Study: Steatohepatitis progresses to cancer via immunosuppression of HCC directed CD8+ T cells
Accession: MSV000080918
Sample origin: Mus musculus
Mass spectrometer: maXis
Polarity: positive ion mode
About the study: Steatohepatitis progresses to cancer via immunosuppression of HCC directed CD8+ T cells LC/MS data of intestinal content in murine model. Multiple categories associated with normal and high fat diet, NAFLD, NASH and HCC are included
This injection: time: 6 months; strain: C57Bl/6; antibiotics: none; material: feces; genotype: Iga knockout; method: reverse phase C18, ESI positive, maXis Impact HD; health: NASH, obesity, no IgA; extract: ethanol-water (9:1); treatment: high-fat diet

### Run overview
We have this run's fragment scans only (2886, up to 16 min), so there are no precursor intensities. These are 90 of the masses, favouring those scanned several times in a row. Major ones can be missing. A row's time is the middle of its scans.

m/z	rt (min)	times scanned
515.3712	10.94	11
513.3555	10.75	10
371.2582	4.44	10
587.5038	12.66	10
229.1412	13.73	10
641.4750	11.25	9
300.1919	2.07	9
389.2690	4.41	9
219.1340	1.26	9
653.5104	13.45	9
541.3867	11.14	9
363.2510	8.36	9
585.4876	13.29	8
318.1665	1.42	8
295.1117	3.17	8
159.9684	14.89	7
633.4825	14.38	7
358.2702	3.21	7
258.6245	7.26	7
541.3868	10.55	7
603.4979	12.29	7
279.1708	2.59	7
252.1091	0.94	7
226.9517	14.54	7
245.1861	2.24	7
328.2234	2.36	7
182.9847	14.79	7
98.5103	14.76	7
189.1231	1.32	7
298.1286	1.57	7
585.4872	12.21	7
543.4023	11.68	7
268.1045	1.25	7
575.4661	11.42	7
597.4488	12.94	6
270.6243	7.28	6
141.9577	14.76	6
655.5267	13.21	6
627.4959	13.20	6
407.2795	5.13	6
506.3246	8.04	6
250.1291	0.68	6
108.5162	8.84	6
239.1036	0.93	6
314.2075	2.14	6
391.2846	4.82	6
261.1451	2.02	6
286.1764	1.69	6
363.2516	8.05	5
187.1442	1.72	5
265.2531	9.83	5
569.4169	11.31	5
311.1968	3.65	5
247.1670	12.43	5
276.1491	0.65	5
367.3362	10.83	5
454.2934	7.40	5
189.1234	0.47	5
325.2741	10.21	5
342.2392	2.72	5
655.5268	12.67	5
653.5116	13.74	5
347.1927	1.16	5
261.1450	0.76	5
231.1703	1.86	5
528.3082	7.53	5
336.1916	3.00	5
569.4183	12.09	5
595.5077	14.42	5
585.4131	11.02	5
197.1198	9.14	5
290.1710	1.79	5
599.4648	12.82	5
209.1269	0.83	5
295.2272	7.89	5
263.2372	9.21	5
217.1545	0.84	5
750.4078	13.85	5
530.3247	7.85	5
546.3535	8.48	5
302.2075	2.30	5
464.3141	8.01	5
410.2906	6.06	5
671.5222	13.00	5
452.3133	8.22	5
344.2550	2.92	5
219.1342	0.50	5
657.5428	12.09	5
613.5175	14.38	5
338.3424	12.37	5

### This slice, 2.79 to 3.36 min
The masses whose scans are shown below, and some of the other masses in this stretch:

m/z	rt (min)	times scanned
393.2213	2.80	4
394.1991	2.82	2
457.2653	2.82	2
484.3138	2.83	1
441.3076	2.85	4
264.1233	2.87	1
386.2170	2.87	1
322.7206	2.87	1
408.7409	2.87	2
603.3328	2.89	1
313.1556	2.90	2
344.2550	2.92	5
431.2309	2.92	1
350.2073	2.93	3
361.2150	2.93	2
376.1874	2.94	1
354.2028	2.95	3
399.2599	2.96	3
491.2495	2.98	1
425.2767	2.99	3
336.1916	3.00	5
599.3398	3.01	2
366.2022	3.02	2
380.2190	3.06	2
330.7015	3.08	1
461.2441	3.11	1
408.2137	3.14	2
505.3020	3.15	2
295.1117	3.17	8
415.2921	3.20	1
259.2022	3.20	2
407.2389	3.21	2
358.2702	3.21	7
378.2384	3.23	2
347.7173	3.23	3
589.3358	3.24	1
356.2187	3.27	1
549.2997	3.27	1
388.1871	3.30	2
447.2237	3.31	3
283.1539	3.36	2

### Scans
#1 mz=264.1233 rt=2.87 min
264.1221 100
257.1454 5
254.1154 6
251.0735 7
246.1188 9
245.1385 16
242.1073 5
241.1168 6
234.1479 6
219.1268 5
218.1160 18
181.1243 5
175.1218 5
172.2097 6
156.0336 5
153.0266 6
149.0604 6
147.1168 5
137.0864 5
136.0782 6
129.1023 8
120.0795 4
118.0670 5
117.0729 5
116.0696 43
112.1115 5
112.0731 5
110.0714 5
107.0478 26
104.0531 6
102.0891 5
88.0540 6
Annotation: Likely formula C14H17NO4 ([M+H]+, ion C14H18NO4+).

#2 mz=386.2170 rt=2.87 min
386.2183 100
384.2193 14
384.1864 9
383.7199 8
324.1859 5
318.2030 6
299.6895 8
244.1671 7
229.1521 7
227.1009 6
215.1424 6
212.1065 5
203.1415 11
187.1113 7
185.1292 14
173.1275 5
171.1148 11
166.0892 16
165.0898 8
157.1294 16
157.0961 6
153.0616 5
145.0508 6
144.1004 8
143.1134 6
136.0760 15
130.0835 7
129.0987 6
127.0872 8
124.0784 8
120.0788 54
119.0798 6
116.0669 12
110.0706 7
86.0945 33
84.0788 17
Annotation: By mass alone: 173.1275 C8H17N2O2+, 157.0961 C7H13N2O2+, 110.0706 C5H8N3+.

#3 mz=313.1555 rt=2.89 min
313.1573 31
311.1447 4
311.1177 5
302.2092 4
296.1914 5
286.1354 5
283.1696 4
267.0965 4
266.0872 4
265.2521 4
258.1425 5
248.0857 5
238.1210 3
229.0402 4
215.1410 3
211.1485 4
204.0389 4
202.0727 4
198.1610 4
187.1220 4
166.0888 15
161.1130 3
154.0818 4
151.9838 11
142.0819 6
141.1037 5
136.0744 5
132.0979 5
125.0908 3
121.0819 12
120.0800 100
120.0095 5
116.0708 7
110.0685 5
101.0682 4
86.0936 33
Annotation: Likely formula C18H20N2O3 ([M+H]+, ion C18H21N2O3+). Confidence 0.84.
Peak formulas, by exact mass: 187.1220 = C12H15N2+; 136.0744 = C8H10NO+; 120.0800 = C8H10N+; 116.0708 = C5H10NO2+
Possible structures for C18H20N2O3 [M+H]+ (probability): Phe-Phe, NC(Cc1ccccc1)C(=O)NC(Cc1ccccc1)C(=O)O 0.36; not listed 0.64

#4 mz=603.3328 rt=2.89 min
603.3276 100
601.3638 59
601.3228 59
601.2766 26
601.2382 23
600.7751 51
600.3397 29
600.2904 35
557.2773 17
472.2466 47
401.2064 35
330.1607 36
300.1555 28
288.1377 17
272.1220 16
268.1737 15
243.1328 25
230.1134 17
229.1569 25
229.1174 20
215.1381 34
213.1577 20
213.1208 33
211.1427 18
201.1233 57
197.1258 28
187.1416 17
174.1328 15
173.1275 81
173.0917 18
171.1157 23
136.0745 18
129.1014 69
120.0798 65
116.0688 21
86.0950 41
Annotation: By mass alone: 173.1275 C8H17N2O2+, 173.0917 C7H13N2O3+, 171.1157 C13H15+, 136.0745 C8H10NO+, 129.1014 C6H13N2O+, 120.0798 C8H10N+.

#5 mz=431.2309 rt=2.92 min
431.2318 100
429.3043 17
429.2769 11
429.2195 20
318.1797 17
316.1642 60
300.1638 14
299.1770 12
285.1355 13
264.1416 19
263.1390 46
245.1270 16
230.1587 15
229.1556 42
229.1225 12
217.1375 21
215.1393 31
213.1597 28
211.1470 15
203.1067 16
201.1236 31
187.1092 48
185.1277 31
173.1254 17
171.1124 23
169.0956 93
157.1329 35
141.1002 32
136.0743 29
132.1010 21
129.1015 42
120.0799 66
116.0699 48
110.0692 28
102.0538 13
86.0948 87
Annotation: By mass alone: 157.1329 C8H17N2O+, 132.1010 C6H14NO2+, 129.1015 C6H13N2O+, 120.0799 C8H10N+, 116.0699 C5H10NO2+.

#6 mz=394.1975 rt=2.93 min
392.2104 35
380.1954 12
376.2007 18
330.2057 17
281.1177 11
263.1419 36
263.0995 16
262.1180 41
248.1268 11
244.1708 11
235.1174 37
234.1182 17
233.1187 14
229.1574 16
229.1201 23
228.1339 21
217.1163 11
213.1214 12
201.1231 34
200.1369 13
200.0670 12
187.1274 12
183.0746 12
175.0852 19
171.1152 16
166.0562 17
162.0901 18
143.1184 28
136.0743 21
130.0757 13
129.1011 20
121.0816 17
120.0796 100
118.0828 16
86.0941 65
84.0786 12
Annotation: Likely formula C19H27N3O6 ([M+H]+, ion C19H28N3O6+). Confidence 0.71.
Peak formulas, by exact mass: 262.1180 = C13H16N3O3+; 248.1268 = C14H18NO3+; 235.1174 = C10H19O6+; 233.1187 = C17H15N+•; 229.1574 = C16H21O+; 228.1339 = C10H18N3O3+; 217.1163 = C9H17N2O4+; 213.1214 = C10H17N2O3+; 201.1231 = C9H17N2O3+; 200.0670 = C9H12O5+•; 183.0746 = C8H11N2O3+; 175.0852 = C10H11N2O+; 171.1152 = C13H15+; 162.0901 = C10H12NO+; 136.0743 = C8H10NO+; 129.1011 = C6H13N2O+; 120.0796 = C8H10N+
Possible structures for C19H27N3O6 [M+H]+ (probability): Asp-Leu-Phe, CC(C)CC(NC(=O)C(N)CC(=O)O)C(=O)NC(Cc1ccccc1)C(=O)O 0.13; Leu-Phe-Asp, CC(C)CC(N)C(=O)NC(Cc1ccccc1)C(=O)NC(CC(=O)O)C(=O)O 0.09; Leu-Asp-Phe, CC(C)CC(N)C(=O)NC(CC(=O)O)C(=O)NC(Cc1ccccc1)C(=O)O 0.08; Asp-Phe-Leu, CC(C)CC(NC(=O)C(Cc1ccccc1)NC(=O)C(N)CC(=O)O)C(=O)O 0.04; Ile-Asp-Phe, CCC(C)C(N)C(=O)NC(CC(=O)O)C(=O)NC(Cc1ccccc1)C(=O)O 0.04; not listed 0.62

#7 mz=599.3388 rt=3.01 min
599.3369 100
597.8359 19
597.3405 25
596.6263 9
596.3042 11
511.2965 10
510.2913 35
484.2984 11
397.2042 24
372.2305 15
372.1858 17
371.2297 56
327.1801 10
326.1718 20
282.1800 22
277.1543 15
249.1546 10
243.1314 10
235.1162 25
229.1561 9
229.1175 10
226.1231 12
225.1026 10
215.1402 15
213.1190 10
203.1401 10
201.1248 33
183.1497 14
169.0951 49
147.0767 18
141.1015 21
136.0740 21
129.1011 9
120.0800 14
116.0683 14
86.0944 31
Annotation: Likely formula C27H46N6O9 ([M+H]+, ion C27H47N6O9+). A better scan would help confirm this. Confidence 0.78.
Peak formulas, by exact mass: 599.3369 = C27H47N6O9+ (precursor); 484.2984 = C24H42N3O7+; 372.1858 = C15H26N5O6+; 371.2297 = C20H29N5O2+•; 327.1801 = C18H23N4O2+; 326.1718 = C18H22N4O2+•; 282.1800 = C14H24N3O3+; 249.1546 = C9H21N4O4+; 243.1314 = C9H17N5O3+•; 235.1162 = C10H19O6+; 229.1561 = C14H19N3+•; 215.1402 = C13H17N3+•; 213.1190 = C5H17N4O5+; 203.1401 = C12H17N3+•; 201.1248 = C12H15N3+•; 169.0951 = C6H11N5O+•; 141.1015 = C7H13N2O+; 136.0740 = C6H8N4+•; 129.1011 = C6H13N2O+; 120.0800 = C8H10N+

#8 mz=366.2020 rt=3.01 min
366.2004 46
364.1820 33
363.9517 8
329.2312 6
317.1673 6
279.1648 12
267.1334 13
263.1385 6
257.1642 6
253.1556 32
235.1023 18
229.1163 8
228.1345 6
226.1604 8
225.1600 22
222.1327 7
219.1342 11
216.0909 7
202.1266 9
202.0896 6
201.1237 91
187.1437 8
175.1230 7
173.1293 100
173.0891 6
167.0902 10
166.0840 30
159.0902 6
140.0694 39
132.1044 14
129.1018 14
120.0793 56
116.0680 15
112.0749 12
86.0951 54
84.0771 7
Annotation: Ion formula probably C18H28N3O5+. A better scan would help confirm this.

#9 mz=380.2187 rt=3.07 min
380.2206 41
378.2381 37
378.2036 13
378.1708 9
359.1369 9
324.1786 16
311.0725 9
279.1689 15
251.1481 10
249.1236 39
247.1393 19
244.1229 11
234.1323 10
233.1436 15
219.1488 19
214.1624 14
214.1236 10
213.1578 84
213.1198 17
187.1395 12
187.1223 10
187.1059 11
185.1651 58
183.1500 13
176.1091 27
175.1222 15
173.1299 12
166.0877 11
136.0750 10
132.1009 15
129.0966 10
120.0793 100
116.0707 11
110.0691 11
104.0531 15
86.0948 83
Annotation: Ion formula probably C19H30N3O5+. A better scan would help confirm this.

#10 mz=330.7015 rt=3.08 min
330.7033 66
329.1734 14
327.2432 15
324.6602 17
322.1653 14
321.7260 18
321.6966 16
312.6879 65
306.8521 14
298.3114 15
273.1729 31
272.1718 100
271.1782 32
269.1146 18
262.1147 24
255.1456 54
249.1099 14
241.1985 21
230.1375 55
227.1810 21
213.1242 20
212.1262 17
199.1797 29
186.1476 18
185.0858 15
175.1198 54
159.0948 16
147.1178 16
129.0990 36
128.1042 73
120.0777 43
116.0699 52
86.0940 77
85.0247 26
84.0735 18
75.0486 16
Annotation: Neutral losses: H2O to 312.6879. By mass alone: 116.0699 C5H10NO2+.

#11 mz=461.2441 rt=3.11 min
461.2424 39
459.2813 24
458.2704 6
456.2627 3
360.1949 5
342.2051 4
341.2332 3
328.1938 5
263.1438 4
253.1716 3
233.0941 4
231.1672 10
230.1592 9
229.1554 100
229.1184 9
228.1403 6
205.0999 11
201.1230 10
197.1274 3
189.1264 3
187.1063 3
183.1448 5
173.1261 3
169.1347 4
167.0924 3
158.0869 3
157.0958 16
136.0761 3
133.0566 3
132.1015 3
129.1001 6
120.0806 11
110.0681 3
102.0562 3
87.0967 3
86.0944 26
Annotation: Likely formula C20H36N4O6S ([M+H]+, ion C20H37N4O6S+). A better scan would help confirm this. Confidence 0.89.
Peak formulas, by exact mass: 461.2424 = C20H37N4O6S+ (precursor); 229.1554 = C14H19N3+•; 228.1403 = C12H22NOS+; 201.1230 = C9H17N2O3+; 157.0958 = C7H13N2O2+; 120.0806 = C8H10N+
Possible structures for C20H36N4O6S [M+H]+ (probability): CCC(C)C(NC(=O)C1CCCN1C(=O)C(CCSC)NC(=O)C(N)C(C)O)C(=O)O (in silico) 0.10; CSCCC(NC(=O)C(N)C(C)O)C(=O)N1CCCC1C(=O)NC(CC(C)C)C(=O)O (in silico) 0.05; not listed 0.85

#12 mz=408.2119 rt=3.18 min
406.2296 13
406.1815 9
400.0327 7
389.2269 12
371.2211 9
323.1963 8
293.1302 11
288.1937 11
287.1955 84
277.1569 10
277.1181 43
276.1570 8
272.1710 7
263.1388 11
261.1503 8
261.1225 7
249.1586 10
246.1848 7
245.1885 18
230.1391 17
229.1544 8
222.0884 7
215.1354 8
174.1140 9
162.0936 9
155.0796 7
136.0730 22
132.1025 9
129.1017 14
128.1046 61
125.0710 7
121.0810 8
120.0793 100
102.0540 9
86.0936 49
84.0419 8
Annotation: Ion formula probably C20H30N3O6+. A better scan would help confirm this. Confidence 0.75.
Peak formulas, by exact mass: 288.1937 = C18H26NO2+; 287.1955 = C14H27N2O4+; 277.1569 = C18H19N3+•; 276.1570 = C16H22NO3+; 261.1225 = C14H17N2O3+; 249.1586 = C14H21N2O2+; 246.1848 = C16H24NO+; 245.1885 = C17H25O+; 229.1544 = C11H21N2O3+; 129.1017 = C6H13N2O+; 125.0710 = C6H9N2O+; 120.0793 = C8H10N+; 102.0540 = C4H8NO2+
Possible structures for C20H29N3O6 [M+H]+ (probability): Phe-Glu-Ile, CCC(C)C(NC(=O)C(CCC(=O)O)NC(=O)C(N)Cc1ccccc1)C(=O)O 0.09; Phe-Glu-Leu, CC(C)CC(NC(=O)C(CCC(=O)O)NC(=O)C(N)Cc1ccccc1)C(=O)O 0.06; Glu-Phe-Leu, CC(C)CC(NC(=O)C(Cc1ccccc1)NC(=O)C(N)CCC(=O)O)C(=O)O 0.03; not listed 0.82

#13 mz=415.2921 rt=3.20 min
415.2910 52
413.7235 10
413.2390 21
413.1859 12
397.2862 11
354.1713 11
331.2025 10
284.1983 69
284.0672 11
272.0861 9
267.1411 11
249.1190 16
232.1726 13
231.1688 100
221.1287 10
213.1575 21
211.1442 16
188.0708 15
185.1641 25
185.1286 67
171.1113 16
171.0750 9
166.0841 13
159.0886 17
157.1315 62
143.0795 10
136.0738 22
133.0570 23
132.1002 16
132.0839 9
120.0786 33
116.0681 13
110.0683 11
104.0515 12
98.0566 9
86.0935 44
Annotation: Composition C20H39N4O5+; not identified further. A better scan would help confirm this.

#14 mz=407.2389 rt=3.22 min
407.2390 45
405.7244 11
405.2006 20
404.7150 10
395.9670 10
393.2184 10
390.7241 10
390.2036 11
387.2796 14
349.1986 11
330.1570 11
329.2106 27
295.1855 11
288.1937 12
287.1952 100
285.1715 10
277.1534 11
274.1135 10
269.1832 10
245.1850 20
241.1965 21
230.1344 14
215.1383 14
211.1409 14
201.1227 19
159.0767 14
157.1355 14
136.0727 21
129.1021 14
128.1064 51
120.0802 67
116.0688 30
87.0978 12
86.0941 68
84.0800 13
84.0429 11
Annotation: Neutral losses: C6H10O5 to 245.1850. By mass alone: 128.1064 C7H14NO+, 120.0802 C8H10N+, 84.0800 C5H10N+.

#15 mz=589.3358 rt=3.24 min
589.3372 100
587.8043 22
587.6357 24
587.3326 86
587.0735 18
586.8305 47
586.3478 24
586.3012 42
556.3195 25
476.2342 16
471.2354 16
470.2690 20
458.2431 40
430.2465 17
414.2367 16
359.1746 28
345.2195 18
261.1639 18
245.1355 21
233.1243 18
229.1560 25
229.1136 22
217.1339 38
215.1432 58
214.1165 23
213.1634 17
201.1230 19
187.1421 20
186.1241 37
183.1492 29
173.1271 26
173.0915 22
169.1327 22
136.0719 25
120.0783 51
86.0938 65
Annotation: By mass alone: 173.1271 C8H17N2O2+, 173.0915 C7H13N2O3+, 169.1327 C9H17N2O+.

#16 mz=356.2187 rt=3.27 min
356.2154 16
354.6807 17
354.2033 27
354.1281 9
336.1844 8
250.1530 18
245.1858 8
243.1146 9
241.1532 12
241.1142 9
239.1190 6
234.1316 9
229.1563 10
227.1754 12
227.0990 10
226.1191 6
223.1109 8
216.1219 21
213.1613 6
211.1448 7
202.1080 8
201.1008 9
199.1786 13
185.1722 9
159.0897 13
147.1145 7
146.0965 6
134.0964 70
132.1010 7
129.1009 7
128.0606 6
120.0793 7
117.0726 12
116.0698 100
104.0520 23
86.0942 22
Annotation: Ion formula probably C17H30N3O5+. A better scan would help confirm this. Confidence 0.80.
Peak formulas, by exact mass: 356.2154 = C17H30N3O5+ (precursor); 250.1530 = C13H20N3O2+; 241.1532 = C12H21N2O3+; 234.1316 = C10H20NO5+; 229.1563 = C14H19N3+•; 223.1109 = C16H15O+; 216.1219 = C10H18NO4+; 199.1786 = C11H23N2O+; 146.0965 = C10H12N+; 134.0964 = C9H12N+; 132.1010 = C6H14NO2+; 129.1009 = C6H13N2O+; 120.0793 = C8H10N+; 116.0698 = C5H10NO2+

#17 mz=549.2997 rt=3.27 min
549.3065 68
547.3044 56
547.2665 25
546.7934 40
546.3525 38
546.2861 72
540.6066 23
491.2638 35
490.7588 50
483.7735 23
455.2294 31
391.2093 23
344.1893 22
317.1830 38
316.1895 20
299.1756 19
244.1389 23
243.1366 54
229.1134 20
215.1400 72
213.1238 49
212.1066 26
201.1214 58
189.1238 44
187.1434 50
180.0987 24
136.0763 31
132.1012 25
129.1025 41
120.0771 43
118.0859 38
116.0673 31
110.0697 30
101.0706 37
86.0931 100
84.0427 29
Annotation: By mass alone: 132.1012 C6H14NO2+, 118.0859 C5H12NO2+, 101.0706 C4H9N2O+.

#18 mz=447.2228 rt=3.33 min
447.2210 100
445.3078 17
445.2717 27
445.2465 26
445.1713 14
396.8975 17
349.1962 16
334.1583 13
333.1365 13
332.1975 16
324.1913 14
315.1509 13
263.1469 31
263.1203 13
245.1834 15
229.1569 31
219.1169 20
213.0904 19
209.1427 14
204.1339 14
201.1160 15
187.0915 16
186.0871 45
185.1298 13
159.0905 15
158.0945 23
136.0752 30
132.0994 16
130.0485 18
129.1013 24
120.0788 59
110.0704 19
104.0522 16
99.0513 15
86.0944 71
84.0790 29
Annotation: By mass alone: 159.0905 C10H11N2+, 136.0752 C8H10NO+, 129.1013 C6H13N2O+, 110.0704 C5H8N3+.

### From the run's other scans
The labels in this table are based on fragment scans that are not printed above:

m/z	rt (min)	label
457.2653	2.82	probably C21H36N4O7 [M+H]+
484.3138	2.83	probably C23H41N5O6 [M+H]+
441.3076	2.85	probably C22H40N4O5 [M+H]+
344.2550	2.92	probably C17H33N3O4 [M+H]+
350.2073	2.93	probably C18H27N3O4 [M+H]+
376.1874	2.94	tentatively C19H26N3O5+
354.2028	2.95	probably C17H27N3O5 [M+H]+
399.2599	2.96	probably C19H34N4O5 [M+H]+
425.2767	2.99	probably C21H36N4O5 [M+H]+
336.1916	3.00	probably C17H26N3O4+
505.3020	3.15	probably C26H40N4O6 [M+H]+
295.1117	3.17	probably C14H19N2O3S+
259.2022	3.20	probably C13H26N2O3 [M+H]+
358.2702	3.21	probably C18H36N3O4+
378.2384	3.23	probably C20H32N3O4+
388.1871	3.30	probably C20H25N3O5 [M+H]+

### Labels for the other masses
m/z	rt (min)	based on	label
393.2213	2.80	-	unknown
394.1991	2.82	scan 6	probably C19H27N3O6 [M+H]+
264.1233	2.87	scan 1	probably C14H17NO4 [M+H]+
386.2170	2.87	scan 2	unknown
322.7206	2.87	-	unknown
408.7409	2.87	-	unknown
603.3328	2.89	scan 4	unknown
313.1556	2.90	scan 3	probably C18H20N2O3 [M+H]+
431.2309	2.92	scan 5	unknown
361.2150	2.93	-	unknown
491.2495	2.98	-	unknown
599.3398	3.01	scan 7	probably C27H46N6O9 [M+H]+
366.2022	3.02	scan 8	tentatively C18H28N3O5+
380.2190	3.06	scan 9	tentatively C19H30N3O5+
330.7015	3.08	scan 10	unknown
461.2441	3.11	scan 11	probably C20H36N4O6S [M+H]+
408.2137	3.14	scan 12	tentatively C20H30N3O6+
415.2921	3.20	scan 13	probably C20H39N4O5+
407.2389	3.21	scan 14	unknown
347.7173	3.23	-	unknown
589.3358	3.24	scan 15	unknown
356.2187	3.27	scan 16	tentatively C17H30N3O5+
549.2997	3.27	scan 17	unknown
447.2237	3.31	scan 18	unknown
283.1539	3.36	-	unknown